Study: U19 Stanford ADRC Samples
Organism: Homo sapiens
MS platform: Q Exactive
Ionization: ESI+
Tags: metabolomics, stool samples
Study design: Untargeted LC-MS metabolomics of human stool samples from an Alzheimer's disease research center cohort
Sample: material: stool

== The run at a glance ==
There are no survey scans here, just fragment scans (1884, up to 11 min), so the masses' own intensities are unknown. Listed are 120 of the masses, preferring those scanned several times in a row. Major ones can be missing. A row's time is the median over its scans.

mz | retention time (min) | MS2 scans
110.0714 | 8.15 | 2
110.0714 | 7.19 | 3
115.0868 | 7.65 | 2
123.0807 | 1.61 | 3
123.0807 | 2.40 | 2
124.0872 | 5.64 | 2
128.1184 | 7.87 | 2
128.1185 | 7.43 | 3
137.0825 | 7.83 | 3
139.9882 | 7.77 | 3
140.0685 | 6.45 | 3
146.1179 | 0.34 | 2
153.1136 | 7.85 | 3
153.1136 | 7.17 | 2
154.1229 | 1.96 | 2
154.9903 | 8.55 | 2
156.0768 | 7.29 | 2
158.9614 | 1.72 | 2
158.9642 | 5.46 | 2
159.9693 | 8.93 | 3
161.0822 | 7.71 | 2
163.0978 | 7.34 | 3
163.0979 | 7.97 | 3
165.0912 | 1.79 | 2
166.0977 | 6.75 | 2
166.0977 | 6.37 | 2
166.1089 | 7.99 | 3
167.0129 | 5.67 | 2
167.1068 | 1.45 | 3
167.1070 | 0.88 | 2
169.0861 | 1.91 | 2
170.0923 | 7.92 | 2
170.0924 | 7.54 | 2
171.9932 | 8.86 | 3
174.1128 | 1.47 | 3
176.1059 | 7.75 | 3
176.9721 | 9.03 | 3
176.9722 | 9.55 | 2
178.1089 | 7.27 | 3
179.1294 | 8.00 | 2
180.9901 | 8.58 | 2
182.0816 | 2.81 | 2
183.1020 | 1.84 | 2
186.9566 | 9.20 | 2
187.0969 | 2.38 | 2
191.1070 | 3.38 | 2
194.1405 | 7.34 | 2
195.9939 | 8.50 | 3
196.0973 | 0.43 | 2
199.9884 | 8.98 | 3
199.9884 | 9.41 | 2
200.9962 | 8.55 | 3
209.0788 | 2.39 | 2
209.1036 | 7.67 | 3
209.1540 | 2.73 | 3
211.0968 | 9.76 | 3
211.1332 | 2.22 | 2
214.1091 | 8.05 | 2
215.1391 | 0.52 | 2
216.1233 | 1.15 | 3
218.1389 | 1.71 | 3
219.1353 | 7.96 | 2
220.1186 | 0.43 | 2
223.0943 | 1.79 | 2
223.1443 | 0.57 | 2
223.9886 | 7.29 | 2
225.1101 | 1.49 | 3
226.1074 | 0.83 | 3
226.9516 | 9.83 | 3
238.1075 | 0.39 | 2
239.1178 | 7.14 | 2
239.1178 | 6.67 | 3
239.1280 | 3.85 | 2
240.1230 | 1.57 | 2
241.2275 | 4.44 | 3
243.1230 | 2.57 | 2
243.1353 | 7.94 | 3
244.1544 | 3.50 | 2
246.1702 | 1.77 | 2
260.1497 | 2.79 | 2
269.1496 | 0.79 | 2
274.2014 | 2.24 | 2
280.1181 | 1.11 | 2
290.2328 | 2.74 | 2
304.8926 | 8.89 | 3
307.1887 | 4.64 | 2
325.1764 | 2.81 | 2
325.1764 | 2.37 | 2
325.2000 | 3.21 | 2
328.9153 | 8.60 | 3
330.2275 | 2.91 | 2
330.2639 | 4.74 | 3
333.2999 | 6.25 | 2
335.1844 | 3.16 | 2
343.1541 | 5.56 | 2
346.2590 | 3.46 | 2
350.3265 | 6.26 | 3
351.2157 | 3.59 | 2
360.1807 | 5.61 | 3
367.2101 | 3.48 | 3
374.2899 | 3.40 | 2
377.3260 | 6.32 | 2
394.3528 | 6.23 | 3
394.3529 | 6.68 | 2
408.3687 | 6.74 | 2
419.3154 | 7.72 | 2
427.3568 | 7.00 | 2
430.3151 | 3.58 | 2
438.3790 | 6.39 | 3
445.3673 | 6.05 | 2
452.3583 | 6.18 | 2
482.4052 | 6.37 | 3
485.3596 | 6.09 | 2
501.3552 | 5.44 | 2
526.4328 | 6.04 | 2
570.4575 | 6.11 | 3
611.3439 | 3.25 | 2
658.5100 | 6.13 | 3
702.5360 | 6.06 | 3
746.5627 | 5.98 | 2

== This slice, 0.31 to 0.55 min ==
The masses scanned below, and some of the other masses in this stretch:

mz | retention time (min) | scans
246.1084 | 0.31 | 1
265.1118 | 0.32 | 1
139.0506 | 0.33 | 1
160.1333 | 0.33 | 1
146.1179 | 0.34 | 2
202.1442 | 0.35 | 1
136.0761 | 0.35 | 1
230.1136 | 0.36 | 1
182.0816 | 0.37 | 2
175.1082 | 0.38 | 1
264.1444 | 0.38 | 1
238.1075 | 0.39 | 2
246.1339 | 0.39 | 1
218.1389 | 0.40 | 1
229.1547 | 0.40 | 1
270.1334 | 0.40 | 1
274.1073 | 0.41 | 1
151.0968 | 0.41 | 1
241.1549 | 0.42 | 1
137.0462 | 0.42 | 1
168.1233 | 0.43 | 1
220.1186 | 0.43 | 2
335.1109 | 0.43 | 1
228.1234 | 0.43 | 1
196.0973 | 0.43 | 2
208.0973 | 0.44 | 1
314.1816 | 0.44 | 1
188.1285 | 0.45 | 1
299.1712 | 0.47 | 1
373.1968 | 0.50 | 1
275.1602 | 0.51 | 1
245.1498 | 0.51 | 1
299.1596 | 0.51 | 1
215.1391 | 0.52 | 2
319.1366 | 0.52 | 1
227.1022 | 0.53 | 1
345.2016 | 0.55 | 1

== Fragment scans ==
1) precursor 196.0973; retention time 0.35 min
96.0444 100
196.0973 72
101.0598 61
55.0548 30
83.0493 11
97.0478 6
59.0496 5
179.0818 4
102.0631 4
Ion formula C10H14NO3+; adduct and structure open. Estimated probability 0.99.
Peak assignments: 55.0548: C4H7+; 59.0496: C3H7O+; 83.0493: C5H7O+; 96.0444: C5H6NO+; 101.0598: C5H9O2+; 196.0973: precursor
Candidates for C10H13NO3 [M+H]+, with the chance of each: 14% 5-(4-oxo-1-pyridinyl)pentanoic acid, O=C(O)CCCCn1ccc(=O)cc1; 3% O=C([O-])CCCC[n+]1cccc(O)c1 (in silico); 83% something else

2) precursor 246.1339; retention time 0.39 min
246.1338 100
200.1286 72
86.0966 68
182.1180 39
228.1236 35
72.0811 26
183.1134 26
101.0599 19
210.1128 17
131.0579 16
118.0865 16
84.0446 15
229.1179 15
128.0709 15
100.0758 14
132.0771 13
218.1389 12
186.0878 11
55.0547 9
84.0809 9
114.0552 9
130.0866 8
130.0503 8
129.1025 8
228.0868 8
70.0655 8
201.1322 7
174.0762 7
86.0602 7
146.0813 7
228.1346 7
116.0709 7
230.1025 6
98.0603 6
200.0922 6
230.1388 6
Ion formula C11H20NO5+; adduct and structure open. Estimated probability 1.00. Class: Carboxylic acids and derivatives.
Peak assignments: 55.0547: C4H7+; 70.0655: C4H8N+; 72.0811: C4H10N+; 84.0446: C4H6NO+; 84.0809: C5H10N+; 86.0602: C4H8NO+; 86.0966: C5H12N+; 98.0603: C5H8NO+; 100.0758: C5H10NO+; 101.0599: C5H9O2+; 114.0552: C5H8NO2+; 116.0709: C5H10NO2+; 118.0865: C5H12NO2+; 128.0709: C6H10NO2+; 130.0503: C5H8NO3+; 130.0866: C6H12NO2+; 146.0813: C6H12NO3+; 174.0762: C7H12NO4+; 182.1180: C10H16NO2+; 200.0922: C9H14NO4+; 200.1286: C10H18NO3+; 210.1128: C11H16NO3+; 218.1389: C10H20NO4+; 228.1236: C11H18NO4+; 230.1025: C10H16NO5+; 246.1338: precursor

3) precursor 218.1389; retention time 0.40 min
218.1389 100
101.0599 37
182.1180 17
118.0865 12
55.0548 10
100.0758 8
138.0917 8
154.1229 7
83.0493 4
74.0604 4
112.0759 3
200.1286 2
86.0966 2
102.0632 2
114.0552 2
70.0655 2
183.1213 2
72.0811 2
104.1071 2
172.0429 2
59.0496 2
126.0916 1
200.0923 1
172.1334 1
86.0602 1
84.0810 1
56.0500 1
Ion formula C10H20NO4+; adduct and structure open. Estimated probability 1.00.
Peak assignments: 55.0548: C4H7+; 59.0496: C3H7O+; 70.0655: C4H8N+; 72.0811: C4H10N+; 74.0604: C3H8NO+; 83.0493: C5H7O+; 86.0966: C5H12N+; 100.0758: C5H10NO+; 101.0599: C5H9O2+; 104.1071: C5H14NO+; 112.0759: C6H10NO+; 114.0552: C5H8NO2+; 118.0865: C5H12NO2+; 138.0917: C8H12NO+; 154.1229: C9H16NO+; 182.1180: C10H16NO2+; 200.1286: C10H18NO3+; 218.1389: precursor

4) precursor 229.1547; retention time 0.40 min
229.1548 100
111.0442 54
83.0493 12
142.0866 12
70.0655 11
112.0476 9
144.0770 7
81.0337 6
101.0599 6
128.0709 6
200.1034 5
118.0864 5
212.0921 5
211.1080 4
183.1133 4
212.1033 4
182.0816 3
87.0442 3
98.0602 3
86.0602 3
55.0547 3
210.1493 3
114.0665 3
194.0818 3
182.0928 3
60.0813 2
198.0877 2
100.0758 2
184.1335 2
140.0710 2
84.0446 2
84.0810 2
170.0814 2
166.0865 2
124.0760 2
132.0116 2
C11H21N2O3+; most likely C11H20N2O3 as [M+H]+. No structure assigned. Estimated probability 0.76.
Peak assignments: 55.0547: C4H7+; 60.0813: C3H10N+; 70.0655: C4H8N+; 81.0337: C5H5O+; 83.0493: C5H7O+; 84.0446: C4H6NO+; 86.0602: C4H8NO+; 87.0442: C4H7O2+; 98.0602: C5H8NO+; 100.0758: C5H10NO+; 101.0599: C5H9O2+; 111.0442: C6H7O2+; 118.0864: C5H12NO2+; 128.0709: C6H10NO2+; 140.0710: C7H10NO2+; 142.0866: C7H12NO2+; 183.1133: C9H15N2O2+; 184.1335: C10H18NO2+; 229.1548: precursor

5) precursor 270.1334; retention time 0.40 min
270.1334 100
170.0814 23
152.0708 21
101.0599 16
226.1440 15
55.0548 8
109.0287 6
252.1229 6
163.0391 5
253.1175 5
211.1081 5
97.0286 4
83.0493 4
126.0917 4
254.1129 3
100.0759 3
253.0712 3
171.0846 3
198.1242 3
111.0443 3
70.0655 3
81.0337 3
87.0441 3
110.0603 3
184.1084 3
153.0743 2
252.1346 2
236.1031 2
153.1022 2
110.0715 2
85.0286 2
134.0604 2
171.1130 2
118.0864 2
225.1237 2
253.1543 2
Ion formula C13H20NO5+; adduct and structure open. Another ion of the same compound would help confirm this. Estimated probability 0.91.
Peak assignments: 55.0548: C4H7+; 70.0655: C4H8N+; 81.0337: C5H5O+; 83.0493: C5H7O+; 85.0286: C4H5O2+; 87.0441: C4H7O2+; 97.0286: C5H5O2+; 100.0759: C5H10NO+; 101.0599: C5H9O2+; 109.0287: C6H5O2+; 110.0603: C6H8NO+; 111.0443: C6H7O2+; 118.0864: C5H12NO2+; 126.0917: C7H12NO+; 134.0604: C8H8NO+; 152.0708: C8H10NO2+; 170.0814: C8H12NO3+; 226.1440: C12H20NO3+; 252.1229: C13H18NO4+; 270.1334: precursor

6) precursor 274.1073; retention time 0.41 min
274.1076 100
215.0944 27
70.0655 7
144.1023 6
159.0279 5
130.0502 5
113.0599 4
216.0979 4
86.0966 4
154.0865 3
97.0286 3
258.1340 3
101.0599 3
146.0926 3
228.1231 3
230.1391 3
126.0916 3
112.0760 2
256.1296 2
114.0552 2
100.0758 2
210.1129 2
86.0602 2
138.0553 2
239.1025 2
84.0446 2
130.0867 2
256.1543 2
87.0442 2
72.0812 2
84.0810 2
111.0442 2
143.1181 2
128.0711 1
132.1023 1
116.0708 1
Ion formula probably C15H16NO4+. This spectrum alone may not be enough to confirm it. Estimated probability 0.65.
Peak assignments: 70.0655: C4H8N+; 72.0812: C4H10N+; 84.0446: C4H6NO+; 84.0810: C5H10N+; 86.0602: C4H8NO+; 87.0442: C4H7O2+; 97.0286: C5H5O2+; 100.0758: C5H10NO+; 101.0599: C5H9O2+; 111.0442: C6H7O2+; 112.0760: C6H10NO+; 113.0599: C6H9O2+; 114.0552: C5H8NO2+; 116.0708: C5H10NO2+; 126.0916: C7H12NO+; 128.0711: C6H10NO2+; 130.0502: C5H8NO3+; 138.0553: C7H8NO2+; 154.0865: C8H12NO2+; 215.0944: C13H13NO2+•; 274.1076: precursor

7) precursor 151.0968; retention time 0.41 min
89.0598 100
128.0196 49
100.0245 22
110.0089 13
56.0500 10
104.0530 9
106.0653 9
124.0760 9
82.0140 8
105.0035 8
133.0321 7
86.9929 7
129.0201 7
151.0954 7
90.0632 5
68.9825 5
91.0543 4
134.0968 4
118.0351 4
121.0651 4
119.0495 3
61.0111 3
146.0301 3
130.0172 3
Likely Triethylene glycol, OCCOCCOCCO (C6H14O4, [M+H]+). Estimated probability 0.77. Class: Organooxygen compounds.
Peak assignments: 89.0598: C4H9O2+ (piece *CCOCCO); 151.0954: precursor
Candidates for C6H14O4 [M+H]+, with the chance of each: 77% Triethylene glycol, OCCOCCOCCO; 23% something else

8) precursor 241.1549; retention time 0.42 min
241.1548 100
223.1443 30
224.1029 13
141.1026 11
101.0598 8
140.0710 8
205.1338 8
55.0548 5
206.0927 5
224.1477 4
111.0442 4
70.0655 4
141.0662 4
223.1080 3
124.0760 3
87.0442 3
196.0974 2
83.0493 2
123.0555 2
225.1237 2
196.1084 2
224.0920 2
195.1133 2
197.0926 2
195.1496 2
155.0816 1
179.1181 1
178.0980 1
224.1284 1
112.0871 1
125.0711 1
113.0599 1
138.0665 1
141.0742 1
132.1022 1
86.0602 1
Ion formula probably C12H21N2O3+. Estimated probability 0.81.
Peak assignments: 55.0548: C4H7+; 70.0655: C4H8N+; 83.0493: C5H7O+; 86.0602: C4H8NO+; 87.0442: C4H7O2+; 101.0598: C5H9O2+; 111.0442: C6H7O2+; 113.0599: C6H9O2+; 123.0555: C6H7N2O+; 124.0760: C7H10NO+; 125.0711: C6H9N2O+; 132.1022: C6H14NO2+; 140.0710: C7H10NO2+; 141.0662: C6H9N2O2+; 141.1026: C7H13N2O+; 155.0816: C7H11N2O2+; 179.1181: C10H15N2O+; 195.1133: C10H15N2O2+; 195.1496: C11H19N2O+; 196.0974: C10H14NO3+; 197.0926: C9H13N2O3+; 205.1338: C12H17N2O+; 223.1443: C12H19N2O2+; 224.1284: C12H18NO3+; 225.1237: C11H17N2O3+; 241.1548: precursor

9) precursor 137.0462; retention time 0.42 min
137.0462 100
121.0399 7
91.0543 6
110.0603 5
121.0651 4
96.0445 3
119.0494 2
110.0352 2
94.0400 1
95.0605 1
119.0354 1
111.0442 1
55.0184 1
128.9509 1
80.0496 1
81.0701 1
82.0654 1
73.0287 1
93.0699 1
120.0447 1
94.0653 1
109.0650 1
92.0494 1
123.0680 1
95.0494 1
C5H5N4O+; most likely C5H4N4O as [M+H]+. No structure assigned.

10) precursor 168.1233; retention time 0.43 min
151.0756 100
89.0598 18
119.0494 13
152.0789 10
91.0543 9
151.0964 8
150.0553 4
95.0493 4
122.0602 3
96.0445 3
Comes out with scan 7, and together they fit one molecule, C6H14O4, as [M+H]+ there and [M+NH4]+ here. So this ion is probably C6H18NO4+.

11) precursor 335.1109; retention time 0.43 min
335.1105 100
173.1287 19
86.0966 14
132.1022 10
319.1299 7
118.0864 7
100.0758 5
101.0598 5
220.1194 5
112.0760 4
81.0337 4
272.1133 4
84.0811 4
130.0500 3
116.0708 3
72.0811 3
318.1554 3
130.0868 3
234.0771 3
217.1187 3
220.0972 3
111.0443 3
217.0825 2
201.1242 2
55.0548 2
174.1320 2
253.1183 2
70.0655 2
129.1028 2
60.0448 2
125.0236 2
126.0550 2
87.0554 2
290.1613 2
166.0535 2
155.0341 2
Small ions: 173.1287 C8H17N2O2+, 155.0341 C7H7O4+, 132.1022 C6H14NO2+, 130.0868 C6H12NO2+, 130.0500 C5H8NO3+, 129.1028 C6H13N2O+, 126.0550 C6H8NO2+, 125.0236 C6H5O3+, 118.0864 C5H12NO2+, 116.0708 C5H10NO2+, 112.0760 C6H10NO+, 111.0443 C6H7O2+, 101.0598 C5H9O2+, 100.0758 C5H10NO+, 87.0554 C3H7N2O+, 86.0966 C5H12N+, 84.0811 C5H10N+, 81.0337 C5H5O+, 72.0811 C4H10N+, 70.0655 C4H8N+, 60.0448 C2H6NO+, 55.0548 C4H7+. Possible markers: 86.0966 (leucine or isoleucine immonium), 84.0811 (lysine or pipecolate immonium).

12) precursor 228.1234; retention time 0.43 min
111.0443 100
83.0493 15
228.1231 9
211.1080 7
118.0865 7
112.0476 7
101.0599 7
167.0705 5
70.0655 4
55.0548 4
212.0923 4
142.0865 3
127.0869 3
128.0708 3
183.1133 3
Ion formula C11H18NO4+; adduct and structure open. Estimated probability 1.00.
Peak assignments: 55.0548: C4H7+; 70.0655: C4H8N+; 83.0493: C5H7O+; 101.0599: C5H9O2+; 111.0443: C6H7O2+; 118.0865: C5H12NO2+; 167.0705: C9H11O3+; 228.1231: precursor

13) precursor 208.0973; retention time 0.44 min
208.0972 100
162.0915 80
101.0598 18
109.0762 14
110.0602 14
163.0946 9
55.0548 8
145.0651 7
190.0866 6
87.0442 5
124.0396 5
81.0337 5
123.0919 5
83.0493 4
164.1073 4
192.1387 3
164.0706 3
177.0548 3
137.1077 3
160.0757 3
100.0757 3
Ion formula C11H14NO3+; adduct and structure open. Estimated probability 0.98.
Peak assignments: 55.0548: C4H7+; 81.0337: C5H5O+; 83.0493: C5H7O+; 87.0442: C4H7O2+; 101.0598: C5H9O2+; 110.0602: C6H8NO+; 124.0396: C6H6NO2+; 145.0651: C10H9O+; 162.0915: C10H12NO+; 164.0706: C9H10NO2+; 164.1073: C10H14NO+; 190.0866: C11H12NO2+; 208.0972: precursor

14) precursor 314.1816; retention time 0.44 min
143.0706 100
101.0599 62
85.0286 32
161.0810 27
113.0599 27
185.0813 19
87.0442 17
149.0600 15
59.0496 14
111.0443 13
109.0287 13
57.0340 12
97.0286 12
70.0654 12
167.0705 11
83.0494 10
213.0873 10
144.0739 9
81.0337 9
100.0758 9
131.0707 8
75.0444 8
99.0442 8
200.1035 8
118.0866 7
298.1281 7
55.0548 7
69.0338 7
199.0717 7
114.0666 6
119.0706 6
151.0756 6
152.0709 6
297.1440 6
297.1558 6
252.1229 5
C12H28NO8+; most likely C12H24O8 as [M+NH4]+. No structure assigned. Estimated probability 0.79.
Peak assignments: 55.0548: C4H7+; 57.0340: C3H5O+; 59.0496: C3H7O+; 69.0338: C4H5O+; 75.0444: C3H7O2+; 81.0337: C5H5O+; 83.0494: C5H7O+; 85.0286: C4H5O2+; 87.0442: C4H7O2+; 97.0286: C5H5O2+; 99.0442: C5H7O2+; 101.0599: C5H9O2+; 109.0287: C6H5O2+; 111.0443: C6H7O2+; 113.0599: C6H9O2+; 119.0706: C5H11O3+; 131.0707: C6H11O3+; 143.0706: C7H11O3+; 149.0600: C9H9O2+; 151.0756: C9H11O2+; 152.0709: C8H10NO2+; 161.0810: C7H13O4+; 167.0705: C9H11O3+; 185.0813: C9H13O4+; 297.1558: C12H25O8+

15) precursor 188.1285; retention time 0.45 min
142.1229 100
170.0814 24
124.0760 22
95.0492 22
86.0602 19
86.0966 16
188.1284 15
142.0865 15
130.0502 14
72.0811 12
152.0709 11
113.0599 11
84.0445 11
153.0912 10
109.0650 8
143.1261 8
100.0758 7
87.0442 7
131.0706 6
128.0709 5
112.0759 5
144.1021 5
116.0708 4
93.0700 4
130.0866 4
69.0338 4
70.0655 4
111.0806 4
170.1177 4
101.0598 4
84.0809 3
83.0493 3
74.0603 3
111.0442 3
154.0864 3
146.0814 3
Ion formula C9H18NO3+; adduct and structure open. Estimated probability 1.00.
Peak assignments: 69.0338: C4H5O+; 70.0655: C4H8N+; 72.0811: C4H10N+; 84.0445: C4H6NO+; 86.0602: C4H8NO+; 86.0966: C5H12N+; 87.0442: C4H7O2+; 93.0700: C7H9+; 95.0492: C6H7O+; 100.0758: C5H10NO+; 109.0650: C7H9O+; 112.0759: C6H10NO+; 113.0599: C6H9O2+; 116.0708: C5H10NO2+; 124.0760: C7H10NO+; 128.0709: C6H10NO2+; 130.0502: C5H8NO3+; 130.0866: C6H12NO2+; 131.0706: C6H11O3+; 142.0865: C7H12NO2+; 142.1229: C8H16NO+; 144.1021: C7H14NO2+; 153.0912: C9H13O2+; 188.1284: precursor

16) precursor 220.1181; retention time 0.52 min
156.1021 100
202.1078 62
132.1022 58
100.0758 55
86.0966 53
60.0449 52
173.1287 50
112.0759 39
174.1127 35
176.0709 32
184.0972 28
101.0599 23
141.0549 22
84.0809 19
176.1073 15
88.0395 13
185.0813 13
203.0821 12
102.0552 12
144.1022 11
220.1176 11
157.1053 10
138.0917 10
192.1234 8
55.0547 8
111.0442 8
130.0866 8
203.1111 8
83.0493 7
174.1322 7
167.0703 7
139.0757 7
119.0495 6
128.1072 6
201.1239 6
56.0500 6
C9H18NO5+; most likely C9H17NO5 as [M+H]+. No structure assigned. Estimated probability 0.97. Class: Carboxylic acids and derivatives.
Peak assignments: 55.0547: C4H7+; 56.0500: C3H6N+; 60.0449: C2H6NO+; 83.0493: C5H7O+; 84.0809: C5H10N+; 86.0966: C5H12N+; 88.0395: C3H6NO2+; 100.0758: C5H10NO+; 101.0599: C5H9O2+; 102.0552: C4H8NO2+; 111.0442: C6H7O2+; 112.0759: C6H10NO+; 119.0495: C8H7O+; 128.1072: C7H14NO+; 130.0866: C6H12NO2+; 132.1022: C6H14NO2+; 138.0917: C8H12NO+; 139.0757: C8H11O2+; 141.0549: C7H9O3+; 144.1022: C7H14NO2+; 156.1021: C8H14NO2+; 167.0703: C9H11O3+; 174.1127: C8H16NO3+; 184.0972: C9H14NO3+; 185.0813: C9H13O4+; 192.1234: C8H18NO4+; 202.1078: C9H16NO4+; 220.1176: precursor

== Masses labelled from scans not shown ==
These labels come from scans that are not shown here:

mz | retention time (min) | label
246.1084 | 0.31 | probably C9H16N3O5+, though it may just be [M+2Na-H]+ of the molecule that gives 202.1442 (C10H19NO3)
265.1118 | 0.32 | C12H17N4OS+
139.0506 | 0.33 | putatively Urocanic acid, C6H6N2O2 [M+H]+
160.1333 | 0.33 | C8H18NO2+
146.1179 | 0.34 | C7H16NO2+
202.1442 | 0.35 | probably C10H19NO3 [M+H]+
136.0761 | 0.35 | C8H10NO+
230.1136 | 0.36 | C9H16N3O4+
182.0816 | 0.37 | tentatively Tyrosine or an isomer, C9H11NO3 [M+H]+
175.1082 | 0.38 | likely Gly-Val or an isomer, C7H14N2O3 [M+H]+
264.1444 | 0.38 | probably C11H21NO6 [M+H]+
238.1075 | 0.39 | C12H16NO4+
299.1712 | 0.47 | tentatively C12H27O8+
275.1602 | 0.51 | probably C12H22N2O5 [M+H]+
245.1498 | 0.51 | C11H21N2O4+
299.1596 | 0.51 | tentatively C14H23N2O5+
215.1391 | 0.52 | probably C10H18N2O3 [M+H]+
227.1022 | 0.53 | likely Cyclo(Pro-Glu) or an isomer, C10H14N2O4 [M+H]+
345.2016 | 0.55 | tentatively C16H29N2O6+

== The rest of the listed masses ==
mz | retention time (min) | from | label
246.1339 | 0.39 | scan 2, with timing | probably [M+H-H2O]+ of the molecule that gives 264.1444 (C11H21NO6)
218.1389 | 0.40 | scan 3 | C10H20NO4+
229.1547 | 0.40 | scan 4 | probably C11H20N2O3 [M+H]+
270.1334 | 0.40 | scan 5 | probably C13H20NO5+
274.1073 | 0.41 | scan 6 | tentatively C15H16NO4+
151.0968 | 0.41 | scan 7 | likely Triethylene glycol, C6H14O4 [M+H]+, usually a lab contaminant
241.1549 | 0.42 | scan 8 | tentatively C12H21N2O3+
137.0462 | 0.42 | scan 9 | probably C5H4N4O [M+H]+
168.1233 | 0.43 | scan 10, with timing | probably [M+NH4]+ of the molecule that gives 151.0968 (likely Triethylene glycol), usually a lab contaminant
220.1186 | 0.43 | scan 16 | probably C9H17NO5 [M+H]+
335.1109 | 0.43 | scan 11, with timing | probably [M+K]+ of the molecule that gives 314.1816 (C12H24O8)
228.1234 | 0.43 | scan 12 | C11H18NO4+
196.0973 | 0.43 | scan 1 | C10H14NO3+
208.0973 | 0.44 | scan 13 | C11H14NO3+
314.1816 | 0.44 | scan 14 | probably C12H24O8 [M+NH4]+
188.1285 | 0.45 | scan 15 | C9H18NO3+
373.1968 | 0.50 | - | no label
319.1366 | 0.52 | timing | probably [M+Na]+ of the molecule that gives 314.1816 (C12H24O8)

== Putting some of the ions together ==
- At 0.38 min, 2 masses probably come from one molecule, C11H21NO6: 264.1444 [M+H]+ and 246.1339 [M+H-H2O]+.
- At 0.41 min, 2 masses probably come from one molecule, likely Triethylene glycol (C6H14O4), usually a lab contaminant: 151.0968 [M+H]+ and 168.1233 [M+NH4]+.
- At 0.44 min, 3 masses probably come from one molecule, C12H24O8: 314.1816 [M+NH4]+, 319.1366 [M+Na]+ and 335.1109 [M+K]+.